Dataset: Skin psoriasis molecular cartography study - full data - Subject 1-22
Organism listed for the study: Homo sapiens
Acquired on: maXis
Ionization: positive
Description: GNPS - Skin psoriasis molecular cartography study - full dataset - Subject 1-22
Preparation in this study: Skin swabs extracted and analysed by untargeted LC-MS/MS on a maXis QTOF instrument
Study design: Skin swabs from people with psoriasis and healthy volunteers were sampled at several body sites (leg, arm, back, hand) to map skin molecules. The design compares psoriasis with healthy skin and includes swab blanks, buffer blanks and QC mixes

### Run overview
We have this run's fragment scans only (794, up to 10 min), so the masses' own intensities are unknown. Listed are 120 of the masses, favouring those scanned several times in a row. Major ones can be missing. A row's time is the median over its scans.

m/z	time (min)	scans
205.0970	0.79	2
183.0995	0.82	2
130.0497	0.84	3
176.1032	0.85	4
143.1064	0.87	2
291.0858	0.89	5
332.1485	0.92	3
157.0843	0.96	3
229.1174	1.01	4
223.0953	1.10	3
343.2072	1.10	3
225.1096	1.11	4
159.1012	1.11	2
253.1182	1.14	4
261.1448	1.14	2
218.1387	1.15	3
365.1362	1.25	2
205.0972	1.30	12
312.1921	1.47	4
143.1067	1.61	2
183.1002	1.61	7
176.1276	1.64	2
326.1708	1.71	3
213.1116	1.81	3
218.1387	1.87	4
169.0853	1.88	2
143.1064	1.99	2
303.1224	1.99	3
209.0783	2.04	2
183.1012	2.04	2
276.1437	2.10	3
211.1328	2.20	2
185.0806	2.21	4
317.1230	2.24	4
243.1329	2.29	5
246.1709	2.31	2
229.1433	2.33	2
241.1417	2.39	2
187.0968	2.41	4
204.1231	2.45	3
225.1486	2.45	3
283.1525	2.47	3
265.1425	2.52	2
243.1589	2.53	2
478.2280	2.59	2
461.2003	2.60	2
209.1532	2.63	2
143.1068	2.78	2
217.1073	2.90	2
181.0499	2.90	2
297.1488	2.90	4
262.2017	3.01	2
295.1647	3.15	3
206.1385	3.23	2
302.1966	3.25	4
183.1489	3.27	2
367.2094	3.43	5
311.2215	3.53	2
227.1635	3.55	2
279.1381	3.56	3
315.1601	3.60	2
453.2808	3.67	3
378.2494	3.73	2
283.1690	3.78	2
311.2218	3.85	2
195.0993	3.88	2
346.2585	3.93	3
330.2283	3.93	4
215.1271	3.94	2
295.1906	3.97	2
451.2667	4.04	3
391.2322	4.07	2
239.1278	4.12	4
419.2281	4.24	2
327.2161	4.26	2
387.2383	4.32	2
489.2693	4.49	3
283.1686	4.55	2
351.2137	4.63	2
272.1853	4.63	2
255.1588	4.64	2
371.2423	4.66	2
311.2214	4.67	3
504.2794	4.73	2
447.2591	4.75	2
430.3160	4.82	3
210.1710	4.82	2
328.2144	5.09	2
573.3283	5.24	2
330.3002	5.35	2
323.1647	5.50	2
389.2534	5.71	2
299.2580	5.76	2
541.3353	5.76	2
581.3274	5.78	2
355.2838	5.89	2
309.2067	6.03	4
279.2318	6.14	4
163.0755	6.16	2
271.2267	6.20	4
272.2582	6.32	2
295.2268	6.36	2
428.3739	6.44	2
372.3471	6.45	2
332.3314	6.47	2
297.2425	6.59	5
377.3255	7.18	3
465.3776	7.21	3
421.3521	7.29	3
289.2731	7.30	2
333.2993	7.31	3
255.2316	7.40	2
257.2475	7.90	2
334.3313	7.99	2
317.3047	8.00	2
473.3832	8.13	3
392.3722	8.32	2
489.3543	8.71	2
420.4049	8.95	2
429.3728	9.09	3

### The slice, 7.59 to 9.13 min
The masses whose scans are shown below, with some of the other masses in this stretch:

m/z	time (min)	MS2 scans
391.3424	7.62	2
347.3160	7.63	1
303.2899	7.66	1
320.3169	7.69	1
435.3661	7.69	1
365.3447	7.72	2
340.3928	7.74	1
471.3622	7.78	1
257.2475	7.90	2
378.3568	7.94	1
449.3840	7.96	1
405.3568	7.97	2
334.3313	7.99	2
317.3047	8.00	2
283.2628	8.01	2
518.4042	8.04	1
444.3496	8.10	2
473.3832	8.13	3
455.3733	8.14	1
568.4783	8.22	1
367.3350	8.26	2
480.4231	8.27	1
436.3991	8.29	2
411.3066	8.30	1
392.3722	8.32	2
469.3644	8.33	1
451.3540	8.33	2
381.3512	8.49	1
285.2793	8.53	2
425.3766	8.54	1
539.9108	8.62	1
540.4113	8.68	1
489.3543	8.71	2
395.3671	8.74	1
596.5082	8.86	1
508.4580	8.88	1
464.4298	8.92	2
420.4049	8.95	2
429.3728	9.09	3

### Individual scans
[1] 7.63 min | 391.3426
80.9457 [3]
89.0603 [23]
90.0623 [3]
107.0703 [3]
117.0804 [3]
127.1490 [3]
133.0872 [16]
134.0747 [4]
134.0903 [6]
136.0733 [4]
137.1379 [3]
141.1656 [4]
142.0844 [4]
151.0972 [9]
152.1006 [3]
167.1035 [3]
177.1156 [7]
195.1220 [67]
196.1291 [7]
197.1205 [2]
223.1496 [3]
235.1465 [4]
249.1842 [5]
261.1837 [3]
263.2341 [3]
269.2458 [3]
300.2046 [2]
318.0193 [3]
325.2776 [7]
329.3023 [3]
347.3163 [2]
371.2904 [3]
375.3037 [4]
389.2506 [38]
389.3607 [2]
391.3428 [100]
Tentative composition C22H47O5+. Estimated probability 0.58.
Possible structures for C22H46O5 [M+H]+ (probability): 2-[2-[2-(2-tetradecoxyethoxy)ethoxy]ethoxy]ethanol, CCCCCCCCCCCCCCOCCOCCOCCOCCO: 0.38; other: 0.62
Peaks: 107.0703 C4H11O3+; 127.1490 C9H19+; 151.0972 C6H15O4+; 195.1220 C8H19O5+ (C14H28 lost); 329.3023 C20H41O3+ (C2H6O2 lost); 391.3428 C22H47O5+ (precursor)

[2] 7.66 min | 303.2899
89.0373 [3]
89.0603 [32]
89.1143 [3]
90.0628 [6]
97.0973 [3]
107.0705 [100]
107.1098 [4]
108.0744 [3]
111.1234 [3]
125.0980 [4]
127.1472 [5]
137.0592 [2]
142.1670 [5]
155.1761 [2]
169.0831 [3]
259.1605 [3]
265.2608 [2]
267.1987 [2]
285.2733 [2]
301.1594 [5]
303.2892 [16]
Likely formula C18H38O3 ([M+H]+, ion C18H39O3+). A better scan would help confirm this. Estimated probability 0.86.
Possible structures for C18H38O3 [M+H]+ (probability): 2-(2-tetradecoxyethoxy)ethanol, CCCCCCCCCCCCCCOCCOCCO: 0.36; other: 0.64
Peaks: 107.0705 C4H11O3+ (C14H28 lost); 127.1472 C9H19+ (C9H20O3 lost); 303.2892 C18H39O3+ (precursor)

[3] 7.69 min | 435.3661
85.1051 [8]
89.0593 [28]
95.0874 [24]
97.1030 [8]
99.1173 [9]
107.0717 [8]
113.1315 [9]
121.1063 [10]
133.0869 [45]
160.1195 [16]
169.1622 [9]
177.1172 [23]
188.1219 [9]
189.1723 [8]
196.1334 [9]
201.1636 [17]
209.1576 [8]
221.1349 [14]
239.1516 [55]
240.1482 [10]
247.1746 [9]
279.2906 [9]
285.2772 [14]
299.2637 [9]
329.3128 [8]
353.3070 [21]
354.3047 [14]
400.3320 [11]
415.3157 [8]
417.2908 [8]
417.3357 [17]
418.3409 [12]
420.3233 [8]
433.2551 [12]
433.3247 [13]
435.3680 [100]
Tentative composition C24H51O6+.

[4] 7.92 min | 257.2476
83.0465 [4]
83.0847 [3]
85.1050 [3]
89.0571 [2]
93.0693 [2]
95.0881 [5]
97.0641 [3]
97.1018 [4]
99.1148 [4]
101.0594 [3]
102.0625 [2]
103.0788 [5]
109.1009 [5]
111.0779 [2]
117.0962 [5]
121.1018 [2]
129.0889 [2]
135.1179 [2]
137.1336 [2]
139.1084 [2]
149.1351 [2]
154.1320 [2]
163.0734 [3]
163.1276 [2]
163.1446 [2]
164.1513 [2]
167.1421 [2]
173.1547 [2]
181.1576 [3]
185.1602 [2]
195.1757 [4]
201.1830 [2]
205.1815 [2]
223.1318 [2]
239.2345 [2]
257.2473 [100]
The ion is C16H33O2+.

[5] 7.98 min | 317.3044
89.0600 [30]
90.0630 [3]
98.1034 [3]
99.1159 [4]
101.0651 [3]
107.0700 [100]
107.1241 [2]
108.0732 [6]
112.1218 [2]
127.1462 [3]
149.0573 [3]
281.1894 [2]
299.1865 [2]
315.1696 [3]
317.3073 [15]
Tentative composition C19H41O3+. A better scan would help confirm this. Estimated probability 0.79.
Peaks: 99.1159 C7H15+; 107.0700 C4H11O3+; 317.3073 C19H41O3+ (precursor)

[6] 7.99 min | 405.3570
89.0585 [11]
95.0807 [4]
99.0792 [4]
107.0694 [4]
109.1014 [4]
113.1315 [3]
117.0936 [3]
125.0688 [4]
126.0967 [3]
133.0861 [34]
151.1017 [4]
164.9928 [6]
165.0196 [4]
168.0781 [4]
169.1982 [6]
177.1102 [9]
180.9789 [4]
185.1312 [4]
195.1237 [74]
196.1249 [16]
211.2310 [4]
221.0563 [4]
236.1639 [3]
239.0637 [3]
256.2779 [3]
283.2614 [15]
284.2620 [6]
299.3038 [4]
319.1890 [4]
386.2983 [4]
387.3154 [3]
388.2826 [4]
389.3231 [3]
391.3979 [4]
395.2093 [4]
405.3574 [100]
Likely formula C23H48O5 ([M+H]+, ion C23H49O5+). Estimated probability 0.84.
Peaks: 99.0792 C6H11O+; 107.0694 C4H11O3+; 109.1014 C8H13+; 113.1315 C8H17+; 195.1237 C8H19O5+; 389.3231 C22H45O5+ (CH4 lost); 405.3574 C23H49O5+ (precursor)

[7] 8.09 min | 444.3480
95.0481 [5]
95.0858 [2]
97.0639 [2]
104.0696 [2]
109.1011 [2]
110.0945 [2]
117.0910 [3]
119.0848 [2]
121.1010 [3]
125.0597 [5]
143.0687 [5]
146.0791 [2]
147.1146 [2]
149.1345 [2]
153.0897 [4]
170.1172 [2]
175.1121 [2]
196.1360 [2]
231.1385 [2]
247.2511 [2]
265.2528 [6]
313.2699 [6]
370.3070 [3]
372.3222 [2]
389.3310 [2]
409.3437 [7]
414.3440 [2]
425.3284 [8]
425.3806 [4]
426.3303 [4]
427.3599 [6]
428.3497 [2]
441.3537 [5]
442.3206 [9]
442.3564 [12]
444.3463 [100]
Small ions: 121.1010 C9H13+, 109.1011 C8H13+, 104.0696 C4H10NO2+, 95.0858 C7H11+. Formula: undetermined. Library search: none.

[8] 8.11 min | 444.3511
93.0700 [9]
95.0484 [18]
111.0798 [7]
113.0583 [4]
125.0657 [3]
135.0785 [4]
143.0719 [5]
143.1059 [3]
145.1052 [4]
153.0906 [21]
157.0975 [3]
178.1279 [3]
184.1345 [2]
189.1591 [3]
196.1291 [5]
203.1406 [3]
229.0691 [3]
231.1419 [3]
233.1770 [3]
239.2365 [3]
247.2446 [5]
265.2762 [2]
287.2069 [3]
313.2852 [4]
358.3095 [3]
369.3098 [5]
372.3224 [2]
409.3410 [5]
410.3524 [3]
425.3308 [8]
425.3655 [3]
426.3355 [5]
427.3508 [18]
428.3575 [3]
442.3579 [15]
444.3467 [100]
Small ions: 93.0700 C7H9+. Formula: undetermined. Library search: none.

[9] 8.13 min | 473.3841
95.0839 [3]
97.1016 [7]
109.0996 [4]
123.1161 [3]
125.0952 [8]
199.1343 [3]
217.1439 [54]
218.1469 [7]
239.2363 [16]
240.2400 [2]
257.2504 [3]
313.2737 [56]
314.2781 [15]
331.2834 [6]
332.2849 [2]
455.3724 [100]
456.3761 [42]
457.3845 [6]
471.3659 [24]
Tentative composition C27H53O6+.
Peaks: 97.1016 C7H13+; 125.0952 C8H13O+; 217.1439 C11H21O4+; 239.2363 C16H31O+; 313.2737 C19H37O3+ (C8H16O3 lost); 331.2834 C19H39O4+ (C8H14O2 lost); 455.3724 C27H51O5+ (H2O lost)

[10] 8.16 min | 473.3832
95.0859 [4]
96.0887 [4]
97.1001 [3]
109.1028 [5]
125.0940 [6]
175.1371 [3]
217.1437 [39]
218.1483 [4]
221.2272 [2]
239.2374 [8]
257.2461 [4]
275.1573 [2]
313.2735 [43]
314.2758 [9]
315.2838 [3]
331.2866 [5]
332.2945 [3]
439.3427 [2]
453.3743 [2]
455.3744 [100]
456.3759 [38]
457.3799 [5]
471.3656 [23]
Tentative composition C27H53O6+.
Peaks: 95.0859 C7H11+; 217.1437 C11H21O4+; 239.2374 C16H31O+; 313.2735 C19H37O3+ (C8H16O3 lost); 455.3744 C27H51O5+ (H2O lost)

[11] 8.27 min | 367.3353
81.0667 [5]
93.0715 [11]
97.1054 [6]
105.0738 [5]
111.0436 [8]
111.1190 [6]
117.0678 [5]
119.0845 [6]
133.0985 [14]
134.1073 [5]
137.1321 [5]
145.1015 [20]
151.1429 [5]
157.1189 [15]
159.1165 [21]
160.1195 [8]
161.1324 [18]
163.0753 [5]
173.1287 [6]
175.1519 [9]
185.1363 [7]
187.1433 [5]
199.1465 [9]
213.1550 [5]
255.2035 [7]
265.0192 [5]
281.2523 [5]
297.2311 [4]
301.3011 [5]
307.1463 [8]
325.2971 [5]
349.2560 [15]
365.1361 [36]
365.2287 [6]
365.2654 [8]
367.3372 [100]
The ion is C27H43+. A better scan would help confirm this.

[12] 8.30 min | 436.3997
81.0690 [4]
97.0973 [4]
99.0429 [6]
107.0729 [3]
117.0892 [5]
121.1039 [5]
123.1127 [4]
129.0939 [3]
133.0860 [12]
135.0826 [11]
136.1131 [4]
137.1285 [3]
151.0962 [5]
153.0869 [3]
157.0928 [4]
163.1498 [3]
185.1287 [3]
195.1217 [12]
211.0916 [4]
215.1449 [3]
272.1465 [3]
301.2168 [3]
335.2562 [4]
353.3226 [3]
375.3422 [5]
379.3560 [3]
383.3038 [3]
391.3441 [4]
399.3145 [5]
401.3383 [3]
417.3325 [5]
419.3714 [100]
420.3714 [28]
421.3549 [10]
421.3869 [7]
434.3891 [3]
Likely formula C24H50O5 ([M+NH4]+, ion C24H54NO5+). Estimated probability 0.75.
Possible structures for C24H50O5 [M+NH4]+ (probability): 2-[2-[2-(2-hexadecoxyethoxy)ethoxy]ethoxy]ethanol, CCCCCCCCCCCCCCCCOCCOCCOCCOCCO: 0.38; 1-[2-[2-[2-(2-octoxyethoxy)ethoxy]ethoxy]ethoxy]octane, CCCCCCCCOCCOCCOCCOCCOCCCCCCCC: 0.04; other: 0.58
Peaks: 99.0429 C5H7O2+; 151.0962 C6H15O4+; 195.1217 C8H19O5+; 391.3441 C22H47O5+ (C2H7N lost); 419.3714 C24H51O5+ (NH3 lost)

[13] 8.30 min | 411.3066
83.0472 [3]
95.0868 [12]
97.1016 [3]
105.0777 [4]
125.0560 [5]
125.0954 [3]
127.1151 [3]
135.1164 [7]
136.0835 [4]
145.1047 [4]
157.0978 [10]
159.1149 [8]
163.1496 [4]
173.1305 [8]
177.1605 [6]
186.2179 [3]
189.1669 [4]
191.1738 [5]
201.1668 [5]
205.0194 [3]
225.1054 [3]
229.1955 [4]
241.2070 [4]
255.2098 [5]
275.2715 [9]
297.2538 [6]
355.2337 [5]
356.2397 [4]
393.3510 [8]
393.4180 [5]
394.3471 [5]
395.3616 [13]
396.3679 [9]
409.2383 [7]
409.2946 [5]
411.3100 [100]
Small ions: 135.1164 C10H15+, 97.1016 C7H13+. Formula: undetermined. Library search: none.

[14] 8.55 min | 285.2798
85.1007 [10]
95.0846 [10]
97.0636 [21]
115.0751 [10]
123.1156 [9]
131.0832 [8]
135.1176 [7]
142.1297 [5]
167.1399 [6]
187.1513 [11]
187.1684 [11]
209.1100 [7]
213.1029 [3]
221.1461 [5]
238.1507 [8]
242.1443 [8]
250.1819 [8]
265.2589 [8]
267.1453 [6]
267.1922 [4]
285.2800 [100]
Likely formula C18H36O2 ([M+H]+, ion C18H37O2+).

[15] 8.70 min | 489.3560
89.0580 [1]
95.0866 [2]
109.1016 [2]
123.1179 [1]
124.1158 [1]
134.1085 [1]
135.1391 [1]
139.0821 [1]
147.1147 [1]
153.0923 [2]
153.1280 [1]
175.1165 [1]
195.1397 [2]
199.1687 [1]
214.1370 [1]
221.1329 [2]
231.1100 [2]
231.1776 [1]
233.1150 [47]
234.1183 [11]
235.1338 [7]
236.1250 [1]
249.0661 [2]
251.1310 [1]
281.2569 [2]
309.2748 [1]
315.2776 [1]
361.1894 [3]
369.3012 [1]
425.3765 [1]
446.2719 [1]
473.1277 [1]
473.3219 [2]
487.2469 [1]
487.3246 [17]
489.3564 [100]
Tentative composition C30H49O5+. A better scan would help confirm this.

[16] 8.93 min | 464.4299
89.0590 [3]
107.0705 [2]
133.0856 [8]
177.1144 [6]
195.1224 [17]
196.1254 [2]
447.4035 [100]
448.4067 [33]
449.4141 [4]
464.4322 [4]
[M+NH4]+ of C26H54O5; a weak lead is 2-[2-[2-(2-octadecoxyethoxy)ethoxy]ethoxy]ethanol, CCCCCCCCCCCCCCCCCCOCCOCCOCCOCCO or something close to it. Estimated probability 0.56. Likely class: Organooxygen compounds.
Peaks: 195.1224 C8H19O5+; 447.4035 C26H55O5+ (NH3 lost); 464.4322 C26H58NO5+ (precursor)

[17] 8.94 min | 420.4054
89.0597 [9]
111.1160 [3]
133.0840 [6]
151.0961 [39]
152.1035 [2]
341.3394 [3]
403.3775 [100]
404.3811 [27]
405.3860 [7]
[M+NH4]+ of C24H50O4; a weak lead is 2-[2-(2-octadecoxyethoxy)ethoxy]ethanol, CCCCCCCCCCCCCCCCCCOCCOCCOCCO or something close to it. Estimated probability 0.51.
Peaks: 151.0961 C6H15O4+; 403.3775 C24H51O4+ (NH3 lost)

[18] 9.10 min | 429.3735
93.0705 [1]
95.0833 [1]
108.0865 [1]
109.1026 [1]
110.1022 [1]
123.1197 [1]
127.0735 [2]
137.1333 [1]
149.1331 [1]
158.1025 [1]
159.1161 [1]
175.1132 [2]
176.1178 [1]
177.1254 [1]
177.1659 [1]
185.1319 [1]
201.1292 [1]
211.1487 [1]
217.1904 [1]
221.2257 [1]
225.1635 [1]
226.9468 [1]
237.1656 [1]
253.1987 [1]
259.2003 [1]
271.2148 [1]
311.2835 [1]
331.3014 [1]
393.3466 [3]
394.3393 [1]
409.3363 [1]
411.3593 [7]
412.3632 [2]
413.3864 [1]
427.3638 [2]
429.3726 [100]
The ion is C29H49O2+.

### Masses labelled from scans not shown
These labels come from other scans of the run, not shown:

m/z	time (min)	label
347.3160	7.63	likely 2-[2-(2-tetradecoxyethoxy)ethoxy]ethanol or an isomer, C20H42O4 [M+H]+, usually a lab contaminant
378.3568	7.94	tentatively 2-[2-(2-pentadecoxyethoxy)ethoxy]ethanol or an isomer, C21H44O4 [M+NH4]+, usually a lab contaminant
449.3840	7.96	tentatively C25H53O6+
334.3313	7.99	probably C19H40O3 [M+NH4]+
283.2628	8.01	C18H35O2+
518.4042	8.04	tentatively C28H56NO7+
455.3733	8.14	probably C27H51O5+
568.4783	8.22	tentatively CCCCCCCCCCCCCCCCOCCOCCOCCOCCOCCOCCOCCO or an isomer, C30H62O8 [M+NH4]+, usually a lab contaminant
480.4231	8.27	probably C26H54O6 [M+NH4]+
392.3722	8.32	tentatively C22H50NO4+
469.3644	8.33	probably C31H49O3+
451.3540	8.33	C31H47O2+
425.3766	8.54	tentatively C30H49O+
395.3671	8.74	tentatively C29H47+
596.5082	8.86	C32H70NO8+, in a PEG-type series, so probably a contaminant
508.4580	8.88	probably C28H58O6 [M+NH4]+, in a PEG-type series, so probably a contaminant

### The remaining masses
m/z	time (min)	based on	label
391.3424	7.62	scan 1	tentatively C22H47O5+
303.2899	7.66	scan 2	probably C18H38O3 [M+H]+
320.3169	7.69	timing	probably [M+NH4]+ of the molecule that gives 303.2899 (C18H38O3)
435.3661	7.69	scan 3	tentatively C24H51O6+
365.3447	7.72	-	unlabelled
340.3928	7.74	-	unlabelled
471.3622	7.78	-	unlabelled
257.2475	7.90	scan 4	probably C16H33O2+
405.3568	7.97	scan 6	probably C23H48O5 [M+H]+
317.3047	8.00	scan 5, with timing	probably [M+H]+ of the molecule that gives 334.3313 (C19H40O3)
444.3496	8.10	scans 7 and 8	unlabelled
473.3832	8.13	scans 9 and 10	tentatively C27H53O6+
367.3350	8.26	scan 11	probably C27H43+
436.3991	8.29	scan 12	probably C24H50O5 [M+NH4]+
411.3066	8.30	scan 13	unlabelled
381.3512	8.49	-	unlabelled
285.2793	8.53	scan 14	probably C18H36O2 [M+H]+
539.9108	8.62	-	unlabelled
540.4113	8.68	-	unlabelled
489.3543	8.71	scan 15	tentatively C30H49O5+
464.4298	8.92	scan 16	tentatively 2-[2-[2-(2-octadecoxyethoxy)ethoxy]ethoxy]ethanol or an isomer, C26H54O5 [M+NH4]+, usually a lab contaminant
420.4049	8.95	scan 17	tentatively 2-[2-(2-octadecoxyethoxy)ethoxy]ethanol or an isomer, C24H50O4 [M+NH4]+, usually a lab contaminant
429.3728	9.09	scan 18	probably C29H49O2+

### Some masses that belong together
- At 7.66 min, 2 masses probably come from one molecule, C18H38O3: 303.2899 [M+H]+ and 320.3169 [M+NH4]+.
- At 7.99 min, 2 masses probably come from one molecule, C19H40O3: 334.3313 [M+NH4]+ and 317.3047 [M+H]+.